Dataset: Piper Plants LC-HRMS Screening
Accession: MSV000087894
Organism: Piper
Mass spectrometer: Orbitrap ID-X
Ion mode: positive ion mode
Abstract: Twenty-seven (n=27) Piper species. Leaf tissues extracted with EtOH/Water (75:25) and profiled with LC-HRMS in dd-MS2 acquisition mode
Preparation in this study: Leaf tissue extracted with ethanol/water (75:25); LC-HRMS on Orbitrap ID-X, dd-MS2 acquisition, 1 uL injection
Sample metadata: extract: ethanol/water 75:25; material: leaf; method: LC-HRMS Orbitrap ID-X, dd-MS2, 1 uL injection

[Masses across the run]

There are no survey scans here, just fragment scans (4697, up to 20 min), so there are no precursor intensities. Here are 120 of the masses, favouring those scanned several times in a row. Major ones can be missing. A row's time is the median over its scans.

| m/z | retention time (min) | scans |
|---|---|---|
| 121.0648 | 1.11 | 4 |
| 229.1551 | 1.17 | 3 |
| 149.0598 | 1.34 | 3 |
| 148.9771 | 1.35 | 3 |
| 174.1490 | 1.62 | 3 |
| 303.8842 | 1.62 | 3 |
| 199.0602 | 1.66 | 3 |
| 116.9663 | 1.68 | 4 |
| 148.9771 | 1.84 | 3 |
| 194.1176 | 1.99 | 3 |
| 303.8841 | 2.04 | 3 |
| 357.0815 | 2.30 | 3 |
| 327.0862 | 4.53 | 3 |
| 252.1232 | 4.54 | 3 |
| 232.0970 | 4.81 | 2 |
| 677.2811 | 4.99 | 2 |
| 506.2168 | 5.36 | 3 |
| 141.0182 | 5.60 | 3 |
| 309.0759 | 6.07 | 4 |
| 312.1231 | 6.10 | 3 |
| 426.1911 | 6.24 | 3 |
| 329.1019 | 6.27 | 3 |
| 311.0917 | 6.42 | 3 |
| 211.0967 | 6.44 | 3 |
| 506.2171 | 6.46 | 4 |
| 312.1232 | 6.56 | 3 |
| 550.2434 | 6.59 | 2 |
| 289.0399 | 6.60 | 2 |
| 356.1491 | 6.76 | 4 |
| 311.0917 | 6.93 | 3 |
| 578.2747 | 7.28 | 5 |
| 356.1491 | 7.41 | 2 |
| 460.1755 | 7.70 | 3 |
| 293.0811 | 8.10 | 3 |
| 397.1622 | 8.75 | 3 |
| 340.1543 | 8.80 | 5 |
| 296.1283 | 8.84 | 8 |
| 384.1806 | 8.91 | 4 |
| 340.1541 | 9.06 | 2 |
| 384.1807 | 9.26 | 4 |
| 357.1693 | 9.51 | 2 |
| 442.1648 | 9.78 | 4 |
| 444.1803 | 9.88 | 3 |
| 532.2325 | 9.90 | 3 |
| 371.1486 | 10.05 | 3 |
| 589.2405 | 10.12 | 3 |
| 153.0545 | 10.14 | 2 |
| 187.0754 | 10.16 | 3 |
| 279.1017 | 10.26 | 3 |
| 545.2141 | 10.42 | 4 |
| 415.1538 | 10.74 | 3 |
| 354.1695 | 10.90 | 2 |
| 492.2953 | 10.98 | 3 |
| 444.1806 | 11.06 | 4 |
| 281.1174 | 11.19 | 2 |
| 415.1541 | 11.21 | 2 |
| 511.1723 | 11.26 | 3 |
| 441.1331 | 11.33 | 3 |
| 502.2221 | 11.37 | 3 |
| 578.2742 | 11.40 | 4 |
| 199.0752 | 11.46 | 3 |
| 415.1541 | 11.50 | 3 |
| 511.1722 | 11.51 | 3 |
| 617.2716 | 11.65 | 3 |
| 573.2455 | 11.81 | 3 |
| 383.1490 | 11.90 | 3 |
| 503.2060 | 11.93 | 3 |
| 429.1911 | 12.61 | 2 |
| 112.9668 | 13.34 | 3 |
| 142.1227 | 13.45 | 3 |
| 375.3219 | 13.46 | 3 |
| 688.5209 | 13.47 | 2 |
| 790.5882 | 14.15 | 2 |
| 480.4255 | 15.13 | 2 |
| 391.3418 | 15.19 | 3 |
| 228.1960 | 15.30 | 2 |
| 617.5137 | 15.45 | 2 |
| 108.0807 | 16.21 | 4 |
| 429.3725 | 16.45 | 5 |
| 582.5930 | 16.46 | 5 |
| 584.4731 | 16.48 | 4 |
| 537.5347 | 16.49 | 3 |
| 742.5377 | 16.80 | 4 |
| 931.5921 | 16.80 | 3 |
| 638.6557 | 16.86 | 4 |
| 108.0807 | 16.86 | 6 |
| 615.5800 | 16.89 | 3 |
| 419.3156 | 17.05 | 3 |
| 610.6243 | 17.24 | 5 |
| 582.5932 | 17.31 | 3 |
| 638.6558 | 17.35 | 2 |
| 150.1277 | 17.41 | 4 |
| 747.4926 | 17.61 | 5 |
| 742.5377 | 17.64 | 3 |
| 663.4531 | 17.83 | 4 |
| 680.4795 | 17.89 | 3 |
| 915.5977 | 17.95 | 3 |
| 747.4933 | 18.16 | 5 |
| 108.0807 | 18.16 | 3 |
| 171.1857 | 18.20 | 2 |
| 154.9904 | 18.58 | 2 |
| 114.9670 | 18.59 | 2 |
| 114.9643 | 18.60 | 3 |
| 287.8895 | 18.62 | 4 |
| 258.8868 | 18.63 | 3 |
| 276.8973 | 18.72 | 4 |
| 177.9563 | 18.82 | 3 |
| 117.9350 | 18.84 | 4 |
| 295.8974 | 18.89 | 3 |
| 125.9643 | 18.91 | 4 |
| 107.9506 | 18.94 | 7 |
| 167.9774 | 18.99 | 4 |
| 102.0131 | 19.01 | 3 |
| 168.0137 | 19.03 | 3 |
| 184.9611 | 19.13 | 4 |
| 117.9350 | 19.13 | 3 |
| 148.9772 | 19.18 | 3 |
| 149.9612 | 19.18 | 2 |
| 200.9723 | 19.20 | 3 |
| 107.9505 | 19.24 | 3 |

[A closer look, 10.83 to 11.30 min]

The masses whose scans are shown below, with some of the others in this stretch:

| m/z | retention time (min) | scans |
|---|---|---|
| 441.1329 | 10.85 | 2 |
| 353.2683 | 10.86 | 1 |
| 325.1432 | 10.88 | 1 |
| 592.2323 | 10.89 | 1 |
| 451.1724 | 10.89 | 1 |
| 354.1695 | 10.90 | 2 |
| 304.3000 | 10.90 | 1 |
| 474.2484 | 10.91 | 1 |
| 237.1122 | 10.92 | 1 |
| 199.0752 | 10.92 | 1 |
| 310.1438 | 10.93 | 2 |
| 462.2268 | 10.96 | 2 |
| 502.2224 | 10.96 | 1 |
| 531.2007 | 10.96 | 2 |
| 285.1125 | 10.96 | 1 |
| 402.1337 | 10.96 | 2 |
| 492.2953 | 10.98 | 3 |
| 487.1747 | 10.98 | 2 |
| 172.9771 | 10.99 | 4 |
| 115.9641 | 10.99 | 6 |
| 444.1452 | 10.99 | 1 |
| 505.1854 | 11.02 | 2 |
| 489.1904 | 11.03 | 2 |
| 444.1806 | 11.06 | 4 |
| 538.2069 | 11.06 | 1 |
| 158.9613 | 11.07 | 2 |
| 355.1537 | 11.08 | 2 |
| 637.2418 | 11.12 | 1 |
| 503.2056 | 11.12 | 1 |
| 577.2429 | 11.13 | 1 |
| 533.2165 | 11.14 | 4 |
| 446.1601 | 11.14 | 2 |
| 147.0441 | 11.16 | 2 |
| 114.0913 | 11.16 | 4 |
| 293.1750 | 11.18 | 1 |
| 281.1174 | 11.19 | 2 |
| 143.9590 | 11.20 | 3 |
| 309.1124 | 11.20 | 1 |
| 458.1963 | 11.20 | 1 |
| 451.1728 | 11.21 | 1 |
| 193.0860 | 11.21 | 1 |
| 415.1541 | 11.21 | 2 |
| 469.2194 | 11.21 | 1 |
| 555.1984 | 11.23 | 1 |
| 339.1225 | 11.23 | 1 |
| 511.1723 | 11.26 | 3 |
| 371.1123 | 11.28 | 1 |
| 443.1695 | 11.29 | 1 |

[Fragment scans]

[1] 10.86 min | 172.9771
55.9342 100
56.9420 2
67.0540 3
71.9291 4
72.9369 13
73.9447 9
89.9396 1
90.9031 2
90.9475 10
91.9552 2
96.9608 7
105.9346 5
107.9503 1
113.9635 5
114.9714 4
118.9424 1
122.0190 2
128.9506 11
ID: Reads as inorganic or metal-containing ion.

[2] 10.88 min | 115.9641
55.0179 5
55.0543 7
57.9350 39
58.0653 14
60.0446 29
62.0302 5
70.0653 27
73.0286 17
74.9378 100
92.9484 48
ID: Likely nickel adduct ion: NiC2H4NO+.

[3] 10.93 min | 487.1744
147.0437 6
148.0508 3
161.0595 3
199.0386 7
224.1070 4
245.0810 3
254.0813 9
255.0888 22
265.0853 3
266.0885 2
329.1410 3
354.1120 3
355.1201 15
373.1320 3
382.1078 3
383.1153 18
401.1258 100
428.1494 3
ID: Formula candidates: C21H31N2O9S+ 0.26. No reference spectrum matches.

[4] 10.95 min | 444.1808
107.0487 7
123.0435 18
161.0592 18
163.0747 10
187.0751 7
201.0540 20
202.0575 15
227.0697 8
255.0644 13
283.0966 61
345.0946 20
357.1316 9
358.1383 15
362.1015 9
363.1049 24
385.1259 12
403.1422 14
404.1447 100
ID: Likely calcium adduct ion: CaC17H37O8Cl+.

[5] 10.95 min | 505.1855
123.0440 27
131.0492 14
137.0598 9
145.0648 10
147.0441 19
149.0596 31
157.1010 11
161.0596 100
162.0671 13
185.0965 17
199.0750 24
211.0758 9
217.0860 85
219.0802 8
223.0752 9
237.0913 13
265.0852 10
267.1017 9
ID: Likely calcium adduct ion: CaC17H39NO11S+.

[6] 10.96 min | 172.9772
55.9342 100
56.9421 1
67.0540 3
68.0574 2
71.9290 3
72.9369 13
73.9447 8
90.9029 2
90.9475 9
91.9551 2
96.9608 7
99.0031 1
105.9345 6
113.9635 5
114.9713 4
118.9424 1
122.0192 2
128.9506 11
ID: Reads as inorganic or metal-containing ion.

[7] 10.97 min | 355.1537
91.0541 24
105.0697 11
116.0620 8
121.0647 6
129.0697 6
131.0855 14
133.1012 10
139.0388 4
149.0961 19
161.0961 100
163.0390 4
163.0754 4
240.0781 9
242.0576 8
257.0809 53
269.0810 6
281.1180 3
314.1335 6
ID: Tentative composition C21H23O5+.
Assigned peaks: 91.0541 C7H7+; 105.0697 C8H9+; 121.0647 C8H9O+; 129.0697 C10H9+; 131.0855 C10H11+; 133.1012 C10H13+; 149.0961 C10H13O+; 161.0961 C11H13O+ (C10H10O4 lost); 163.0390 C9H7O3+ (C12H16O2 lost); 257.0809 C15H13O4+ (C6H10O lost); 269.0810 C16H13O4+ (C5H10O lost)

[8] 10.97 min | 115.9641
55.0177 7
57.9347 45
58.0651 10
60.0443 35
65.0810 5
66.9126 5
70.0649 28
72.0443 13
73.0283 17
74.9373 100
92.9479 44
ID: Likely nickel adduct ion: NiC2H4NO+.

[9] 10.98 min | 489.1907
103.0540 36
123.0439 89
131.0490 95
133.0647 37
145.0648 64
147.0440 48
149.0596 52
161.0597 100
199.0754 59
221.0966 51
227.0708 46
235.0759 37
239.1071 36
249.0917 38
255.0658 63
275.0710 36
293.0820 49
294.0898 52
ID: Likely calcium adduct ion: CaC17H39NO10S+.

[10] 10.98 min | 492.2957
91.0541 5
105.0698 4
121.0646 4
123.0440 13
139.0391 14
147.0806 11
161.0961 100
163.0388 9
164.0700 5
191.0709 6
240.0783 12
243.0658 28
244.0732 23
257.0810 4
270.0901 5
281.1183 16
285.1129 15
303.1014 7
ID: Fragments with one fitting formula: 139.0391 C7H7O3+, 123.0440 C7H7O2+. No confident formula. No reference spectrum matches.

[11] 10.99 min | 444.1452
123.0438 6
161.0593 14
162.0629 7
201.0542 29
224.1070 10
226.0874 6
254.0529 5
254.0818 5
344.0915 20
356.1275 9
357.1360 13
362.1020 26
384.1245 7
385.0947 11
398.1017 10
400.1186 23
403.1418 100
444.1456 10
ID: Fragments with one fitting formula: 123.0438 C7H7O2+. Formula candidates: C23H23FNO7+ 0.17. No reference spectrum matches.

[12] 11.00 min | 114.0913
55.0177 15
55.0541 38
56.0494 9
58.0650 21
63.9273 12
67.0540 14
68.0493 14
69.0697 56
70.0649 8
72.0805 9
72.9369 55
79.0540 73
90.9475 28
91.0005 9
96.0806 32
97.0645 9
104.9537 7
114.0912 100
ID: C6H12NO+; most likely C6H11NO as [M+H]+. No structure assigned.
Assigned peaks: 55.0177 C3H3O+ (C3H9N lost); 55.0541 C4H7+ (C2H5NO lost); 56.0494 C3H6N+ (C3H6O lost); 58.0650 C3H8N+ (C3H4O lost); 67.0540 C5H7+ (CH5NO lost); 68.0493 C4H6N+ (C2H6O lost); 69.0697 C5H9+ (CH3NO lost); 70.0649 C4H8N+ (C2H4O lost); 72.0805 C4H10N+ (C2H2O lost); 79.0540 C6H7+ (H2O + NH3 lost); 96.0806 C6H10N+ (H2O lost); 97.0645 C6H9O+ (NH3 lost); 114.0912 C6H12NO+ (precursor)
Ranked candidates: Caprolactam, OC1=NCCCCC1 as [M+H]+ (12%); Aminocaproic acid, NCCCCCC(=O)O as [M+H-H2O]+ (4%); Leucine, CC(C)CC(N)C(=O)O as [M+H-H2O]+ (4%); 3-iminohexan-2-one, CCCC(=N)C(C)=O as [M+H]+ (3%); not listed (77%)

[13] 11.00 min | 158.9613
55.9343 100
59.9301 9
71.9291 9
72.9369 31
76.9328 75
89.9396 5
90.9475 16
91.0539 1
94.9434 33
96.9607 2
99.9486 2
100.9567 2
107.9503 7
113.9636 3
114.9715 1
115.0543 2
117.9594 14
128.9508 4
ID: Reads as inorganic or metal-containing ion.

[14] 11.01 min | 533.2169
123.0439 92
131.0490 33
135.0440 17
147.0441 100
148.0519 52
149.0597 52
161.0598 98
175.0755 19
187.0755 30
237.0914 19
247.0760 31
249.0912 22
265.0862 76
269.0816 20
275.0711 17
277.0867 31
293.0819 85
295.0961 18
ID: Fragments with one fitting formula: 123.0439 C7H7O2+. Formula candidates: C26H38NaO8S+ 0.11. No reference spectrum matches.

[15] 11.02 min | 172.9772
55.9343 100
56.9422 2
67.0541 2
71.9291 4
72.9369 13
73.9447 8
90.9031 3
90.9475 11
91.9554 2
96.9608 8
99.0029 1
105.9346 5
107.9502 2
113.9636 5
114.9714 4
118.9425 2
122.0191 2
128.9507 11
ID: Reads as inorganic or metal-containing ion.

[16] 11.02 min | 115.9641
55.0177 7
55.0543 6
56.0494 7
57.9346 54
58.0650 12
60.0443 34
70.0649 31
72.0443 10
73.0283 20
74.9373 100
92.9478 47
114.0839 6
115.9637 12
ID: Likely nickel adduct ion: NiC2H4NO+.

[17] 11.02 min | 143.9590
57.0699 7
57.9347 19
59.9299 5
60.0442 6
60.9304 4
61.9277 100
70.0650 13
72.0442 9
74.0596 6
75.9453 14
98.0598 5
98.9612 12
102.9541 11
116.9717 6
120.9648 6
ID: Reads as inorganic or metal-containing ion.

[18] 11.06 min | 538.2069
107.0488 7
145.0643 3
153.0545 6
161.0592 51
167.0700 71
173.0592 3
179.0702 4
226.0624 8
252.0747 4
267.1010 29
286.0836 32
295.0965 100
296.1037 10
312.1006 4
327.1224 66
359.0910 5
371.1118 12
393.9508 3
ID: The ion is best explained as C29H32NO9+.
Assigned peaks: 107.0488 C7H7O+; 153.0545 C8H9O3+; 161.0592 C10H9O2+; 167.0700 C9H11O3+; 179.0702 C10H11O3+; 267.1010 C17H15O3+; 286.0836 C16H14O5+•; 295.0965 C18H15O4+; 296.1037 C18H16O4+•; 312.1006 C21H14NO2+; 327.1224 C19H19O5+; 359.0910 C22H15O5+ (C7H17NO4 lost); 371.1118 C20H19O7+ (C9H13NO2 lost)

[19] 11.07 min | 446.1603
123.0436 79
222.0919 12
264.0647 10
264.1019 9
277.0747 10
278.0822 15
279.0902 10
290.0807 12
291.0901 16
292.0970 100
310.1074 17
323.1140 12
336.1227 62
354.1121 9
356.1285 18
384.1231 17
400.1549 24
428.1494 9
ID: Composition C26H24NO6+; not identified further.
Assigned peaks: 123.0436 C7H7O2+; 264.0647 C16H10NO3+ (C10H14O3 lost); 264.1019 C17H14NO2+ (C9H10O4 lost); 290.0807 C18H12NO3+ (C8H12O3 lost); 292.0970 C18H14NO3+ (C8H10O3 lost); 310.1074 C18H16NO4+ (C8H8O2 lost); 323.1140 C19H17NO4+•; 336.1227 C20H18NO4+ (C6H6O2 lost); 354.1121 C23H16NO3+ (C3H8O3 lost); 384.1231 C24H18NO4+ (C2H6O2 lost); 428.1494 C26H22NO5+ (H2O lost)

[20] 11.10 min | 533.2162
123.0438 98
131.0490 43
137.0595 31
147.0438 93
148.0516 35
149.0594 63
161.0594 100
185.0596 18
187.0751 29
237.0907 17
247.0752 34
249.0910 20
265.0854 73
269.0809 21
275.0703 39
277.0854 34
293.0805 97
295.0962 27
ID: Formula candidates: C31H33O8+ 0.71. Under C31H33O8+: assigned ions: 295.0962 C18H15O4+, 293.0805 C18H13O4+, 277.0854 C18H13O3+, 275.0703 C18H11O3+, 269.0809 C16H13O4+, 265.0854 C17H13O3+, 249.0910 C17H13O2+, 247.0752 C17H11O2+, 237.0907 C16H13O2+, 187.0751 C12H11O2+, 185.0596 C12H9O2+, 161.0594 C10H9O2+, 149.0594 C9H9O2+, 147.0438 C9H7O2+, 137.0595 C8H9O2+, 131.0490 C9H7O+, 123.0438 C7H7O2+. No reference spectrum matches.

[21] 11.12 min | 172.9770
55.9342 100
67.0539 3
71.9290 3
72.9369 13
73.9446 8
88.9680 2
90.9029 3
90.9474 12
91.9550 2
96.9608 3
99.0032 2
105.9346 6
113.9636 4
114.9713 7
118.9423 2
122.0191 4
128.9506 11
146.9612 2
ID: Reads as inorganic or metal-containing ion.

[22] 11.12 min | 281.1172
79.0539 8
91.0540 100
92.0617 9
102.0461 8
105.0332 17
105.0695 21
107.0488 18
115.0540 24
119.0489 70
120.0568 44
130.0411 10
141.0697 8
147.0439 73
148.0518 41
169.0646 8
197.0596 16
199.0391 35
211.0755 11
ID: Composition C18H17O3+; not identified further.
Assigned peaks: 79.0539 C6H7+; 91.0540 C7H7+ (C11H10O3 lost); 105.0332 C7H5O+ (C11H12O2 lost); 105.0695 C8H9+ (C10H8O3 lost); 107.0488 C7H7O+ (C11H10O2 lost); 115.0540 C9H7+ (C9H10O3 lost); 119.0489 C8H7O+ (C10H10O2 lost); 120.0568 C8H8O+•; 130.0411 C9H6O+•; 141.0697 C11H9+ (C7H8O3 lost); 147.0439 C9H7O2+ (C9H10O lost); 148.0518 C9H8O2+•; 169.0646 C12H9O+ (C6H8O2 lost); 197.0596 C13H9O2+ (C5H8O lost); 199.0391 C12H7O3+ (C6H10 lost); 211.0755 C14H11O2+ (C4H6O lost)

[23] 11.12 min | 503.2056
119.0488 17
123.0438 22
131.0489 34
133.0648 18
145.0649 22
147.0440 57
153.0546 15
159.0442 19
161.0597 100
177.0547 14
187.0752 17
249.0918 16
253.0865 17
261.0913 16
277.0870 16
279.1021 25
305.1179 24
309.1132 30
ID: Fragments with one fitting formula: 153.0546 C8H9O3+, 123.0438 C7H7O2+. No confident formula. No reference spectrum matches.

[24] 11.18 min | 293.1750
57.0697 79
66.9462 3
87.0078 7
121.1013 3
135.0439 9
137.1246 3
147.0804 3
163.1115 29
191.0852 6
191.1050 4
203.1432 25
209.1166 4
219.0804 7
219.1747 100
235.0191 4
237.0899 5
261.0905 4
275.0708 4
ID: C17H25O4+; most likely C17H24O4 as [M+H]+. No structure assigned.
Assigned peaks: 57.0697 C4H9+; 87.0078 C3H3O3+; 135.0439 C8H7O2+ (C9H18O2 lost); 163.1115 C11H15O+ (C6H10O3 lost); 191.0852 C15H11+; 203.1432 C14H19O+ (C3H6O3 lost); 219.1747 C15H23O+ (C2H2O3 lost)
Ranked candidates for C17H24O4 [M+H]+: 3-(3,5-ditert-butyl-4-hydroxyphenyl)-2-oxopropanoic acid, CC(C)(C)c1cc(CC(=O)C(=O)O)cc(C(C)(C)C)c1O (48%); not listed (52%)

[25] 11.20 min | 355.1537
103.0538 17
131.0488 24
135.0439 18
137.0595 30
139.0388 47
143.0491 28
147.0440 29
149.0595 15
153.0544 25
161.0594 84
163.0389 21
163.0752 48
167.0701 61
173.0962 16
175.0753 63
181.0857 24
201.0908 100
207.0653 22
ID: Composition C21H23O5+; not identified further.
Assigned peaks: 103.0538 C8H7+; 131.0488 C9H7O+; 135.0439 C8H7O2+; 137.0595 C8H9O2+; 139.0388 C7H7O3+; 143.0491 C10H7O+; 147.0440 C9H7O2+; 149.0595 C9H9O2+; 153.0544 C8H9O3+; 161.0594 C10H9O2+ (C11H14O3 lost); 163.0389 C9H7O3+ (C12H16O2 lost); 163.0752 C10H11O2+ (C11H12O3 lost); 167.0701 C9H11O3+ (C12H12O2 lost); 173.0962 C12H13O+ (C9H10O4 lost); 175.0753 C11H11O2+ (C10H12O3 lost); 181.0857 C10H13O3+ (C11H10O2 lost); 201.0908 C13H13O2+ (C8H10O3 lost); 207.0653 C11H11O4+ (C10H12O lost)

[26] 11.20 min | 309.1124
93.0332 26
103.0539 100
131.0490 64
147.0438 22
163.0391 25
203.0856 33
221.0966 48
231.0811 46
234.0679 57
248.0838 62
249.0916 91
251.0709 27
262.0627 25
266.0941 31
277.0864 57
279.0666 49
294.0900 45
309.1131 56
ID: Composition C19H17O4+; not identified further.
Assigned peaks: 93.0332 C6H5O+; 103.0539 C8H7+; 131.0490 C9H7O+ (C10H10O3 lost); 147.0438 C9H7O2+ (C10H10O2 lost); 163.0391 C9H7O3+ (C10H10O lost); 203.0856 C16H11+ (C3H6O4 lost); 221.0966 C16H13O+ (C3H4O3 lost); 234.0679 C16H10O2+•; 262.0627 C17H10O3+•; 266.0941 C17H14O3+•; 309.1131 C19H17O4+ (precursor)

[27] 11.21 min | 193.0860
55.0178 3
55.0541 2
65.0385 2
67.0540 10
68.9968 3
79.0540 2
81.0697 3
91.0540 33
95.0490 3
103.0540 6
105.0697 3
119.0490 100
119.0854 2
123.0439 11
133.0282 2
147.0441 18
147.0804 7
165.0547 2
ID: Composition C11H13O3+; not identified further.
Assigned peaks: 67.0540 C5H7+ (C6H6O3 lost); 91.0540 C7H7+ (C4H6O3 lost); 103.0540 C8H7+ (C3H6O3 lost); 119.0490 C8H7O+ (C3H6O2 lost); 123.0439 C7H7O2+ (C4H6O lost); 147.0441 C9H7O2+ (C2H6O lost); 147.0804 C10H11O+ (CH2O2 lost)

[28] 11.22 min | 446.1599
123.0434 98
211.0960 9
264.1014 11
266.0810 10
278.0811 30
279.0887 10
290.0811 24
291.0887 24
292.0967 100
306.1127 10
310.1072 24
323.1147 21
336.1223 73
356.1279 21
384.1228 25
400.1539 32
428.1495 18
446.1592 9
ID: Composition C26H24NO6+; not identified further.
Assigned peaks: 123.0434 C7H7O2+; 211.0960 C11H15O4+; 264.1014 C17H14NO2+ (C9H10O4 lost); 266.0810 C16H12NO3+ (C10H12O3 lost); 278.0811 C17H12NO3+ (C9H12O3 lost); 279.0887 C17H13NO3+•; 290.0811 C18H12NO3+ (C8H12O3 lost); 291.0887 C18H13NO3+•; 292.0967 C18H14NO3+ (C8H10O3 lost); 306.1127 C19H16NO3+ (C7H8O3 lost); 310.1072 C18H16NO4+ (C8H8O2 lost); 323.1147 C19H17NO4+•; 336.1223 C20H18NO4+ (C6H6O2 lost); 356.1279 C23H18NO3+ (C3H6O3 lost); 384.1228 C24H18NO4+ (C2H6O2 lost); 400.1539 C25H22NO4+ (CH2O2 lost); 428.1495 C26H22NO5+ (H2O lost); 446.1592 C26H24NO6+ (precursor)

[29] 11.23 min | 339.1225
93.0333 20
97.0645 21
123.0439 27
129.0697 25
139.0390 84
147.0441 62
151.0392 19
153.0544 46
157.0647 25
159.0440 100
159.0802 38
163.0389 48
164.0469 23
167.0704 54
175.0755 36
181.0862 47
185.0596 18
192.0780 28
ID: Composition C20H19O5+; not identified further. Likely class: Isoflavonoids.
Assigned peaks: 93.0333 C6H5O+; 97.0645 C6H9O+; 123.0439 C7H7O2+; 129.0697 C10H9+; 139.0390 C7H7O3+; 147.0441 C9H7O2+ (C11H12O3 lost); 151.0392 C8H7O3+ (C12H12O2 lost); 153.0544 C8H9O3+ (C12H10O2 lost); 157.0647 C11H9O+ (C9H10O4 lost); 159.0440 C10H7O2+ (C10H12O3 lost); 159.0802 C11H11O+ (C9H8O4 lost); 163.0389 C9H7O3+ (C11H12O2 lost); 164.0469 C9H8O3+•; 167.0704 C9H11O3+ (C11H8O2 lost); 175.0755 C11H11O2+ (C9H8O3 lost); 181.0862 C10H13O3+ (C10H6O2 lost); 185.0596 C12H9O2+ (C8H10O3 lost); 192.0780 C11H12O3+•

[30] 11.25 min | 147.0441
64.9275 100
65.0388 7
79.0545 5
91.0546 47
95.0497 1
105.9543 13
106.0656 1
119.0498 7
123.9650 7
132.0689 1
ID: Tentative composition C9H7O2+. May be an in-source fragment. Much of the strong signal is not assigned to this ion.

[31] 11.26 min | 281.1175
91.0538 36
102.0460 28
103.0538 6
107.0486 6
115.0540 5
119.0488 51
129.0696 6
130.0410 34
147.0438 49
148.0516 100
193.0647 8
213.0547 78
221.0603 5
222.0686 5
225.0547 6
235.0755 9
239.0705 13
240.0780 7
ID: Tentative composition C18H17O3+.
Assigned peaks: 91.0538 C7H7+ (C11H10O3 lost); 102.0460 C8H6+•; 103.0538 C8H7+ (C10H10O3 lost); 107.0486 C7H7O+ (C11H10O2 lost); 115.0540 C9H7+ (C9H10O3 lost); 119.0488 C8H7O+ (C10H10O2 lost); 129.0696 C10H9+ (C8H8O3 lost); 130.0410 C9H6O+•; 147.0438 C9H7O2+ (C9H10O lost); 148.0516 C9H8O2+•; 193.0647 C14H9O+ (C4H8O2 lost); 213.0547 C13H9O3+ (C5H8 lost); 225.0547 C14H9O3+ (C4H8 lost); 235.0755 C16H11O2+ (C2H6O lost); 239.0705 C15H11O3+ (C3H6 lost)

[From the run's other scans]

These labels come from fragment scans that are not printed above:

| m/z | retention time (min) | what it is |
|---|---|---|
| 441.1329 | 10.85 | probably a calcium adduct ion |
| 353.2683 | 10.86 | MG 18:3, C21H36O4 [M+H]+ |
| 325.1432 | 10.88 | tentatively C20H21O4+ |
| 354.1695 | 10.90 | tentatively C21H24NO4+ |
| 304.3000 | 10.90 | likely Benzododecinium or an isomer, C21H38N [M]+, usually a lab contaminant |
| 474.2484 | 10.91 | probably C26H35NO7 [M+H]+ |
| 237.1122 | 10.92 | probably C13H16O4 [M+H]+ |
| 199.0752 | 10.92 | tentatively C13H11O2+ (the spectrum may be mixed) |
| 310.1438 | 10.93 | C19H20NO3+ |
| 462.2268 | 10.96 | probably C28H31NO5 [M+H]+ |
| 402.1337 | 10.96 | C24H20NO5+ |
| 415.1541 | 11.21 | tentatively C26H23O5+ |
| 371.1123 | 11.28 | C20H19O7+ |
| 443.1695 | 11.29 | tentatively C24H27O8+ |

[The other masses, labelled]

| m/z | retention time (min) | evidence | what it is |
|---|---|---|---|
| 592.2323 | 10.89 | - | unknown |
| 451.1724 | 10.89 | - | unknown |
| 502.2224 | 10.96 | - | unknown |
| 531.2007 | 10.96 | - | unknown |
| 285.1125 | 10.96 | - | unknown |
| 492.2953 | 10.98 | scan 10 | unknown |
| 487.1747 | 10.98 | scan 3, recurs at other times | unknown (perhaps background, or a peak's tail) |
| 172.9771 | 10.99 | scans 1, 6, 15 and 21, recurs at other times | probably an inorganic or metal-containing ion (perhaps background, or a peak's tail) |
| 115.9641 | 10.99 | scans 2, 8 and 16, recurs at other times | probably a nickel adduct ion (perhaps background, or a peak's tail) |
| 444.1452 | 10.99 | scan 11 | unknown |
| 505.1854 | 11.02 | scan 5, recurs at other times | probably a calcium adduct ion (perhaps background, or a peak's tail) |
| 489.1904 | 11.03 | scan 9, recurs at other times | probably a calcium adduct ion (perhaps background, or a peak's tail) |
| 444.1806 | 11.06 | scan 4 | probably a calcium adduct ion |
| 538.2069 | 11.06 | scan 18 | C29H32NO9+ |
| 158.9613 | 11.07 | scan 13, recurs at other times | probably an inorganic or metal-containing ion (perhaps background, or a peak's tail) |
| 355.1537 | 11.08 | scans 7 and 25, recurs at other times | tentatively C21H23O5+ (perhaps background, or a peak's tail) |
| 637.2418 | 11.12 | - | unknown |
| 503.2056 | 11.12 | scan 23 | unknown |
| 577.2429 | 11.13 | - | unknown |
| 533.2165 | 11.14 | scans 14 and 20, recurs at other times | unknown (perhaps background, or a peak's tail) |
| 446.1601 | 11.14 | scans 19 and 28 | C26H24NO6+ |
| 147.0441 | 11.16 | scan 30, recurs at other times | tentatively C9H7O2+ (the spectrum may be mixed) (perhaps background, or a peak's tail) |
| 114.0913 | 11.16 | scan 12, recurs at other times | probably C6H11NO [M+H]+ (perhaps background, or a peak's tail) |
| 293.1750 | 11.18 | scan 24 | probably C17H24O4 [M+H]+ |
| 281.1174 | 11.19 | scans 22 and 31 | C18H17O3+ |
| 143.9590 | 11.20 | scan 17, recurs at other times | probably an inorganic or metal-containing ion (perhaps background, or a peak's tail) |
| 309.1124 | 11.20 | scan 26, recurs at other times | C19H17O4+ (perhaps background, or a peak's tail) |
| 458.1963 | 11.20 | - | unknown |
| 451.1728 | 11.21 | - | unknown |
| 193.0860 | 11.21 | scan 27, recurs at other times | C11H13O3+ (perhaps background, or a peak's tail) |
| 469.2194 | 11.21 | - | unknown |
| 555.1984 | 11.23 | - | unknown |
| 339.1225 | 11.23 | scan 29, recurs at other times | C20H19O5+ (perhaps background, or a peak's tail) |
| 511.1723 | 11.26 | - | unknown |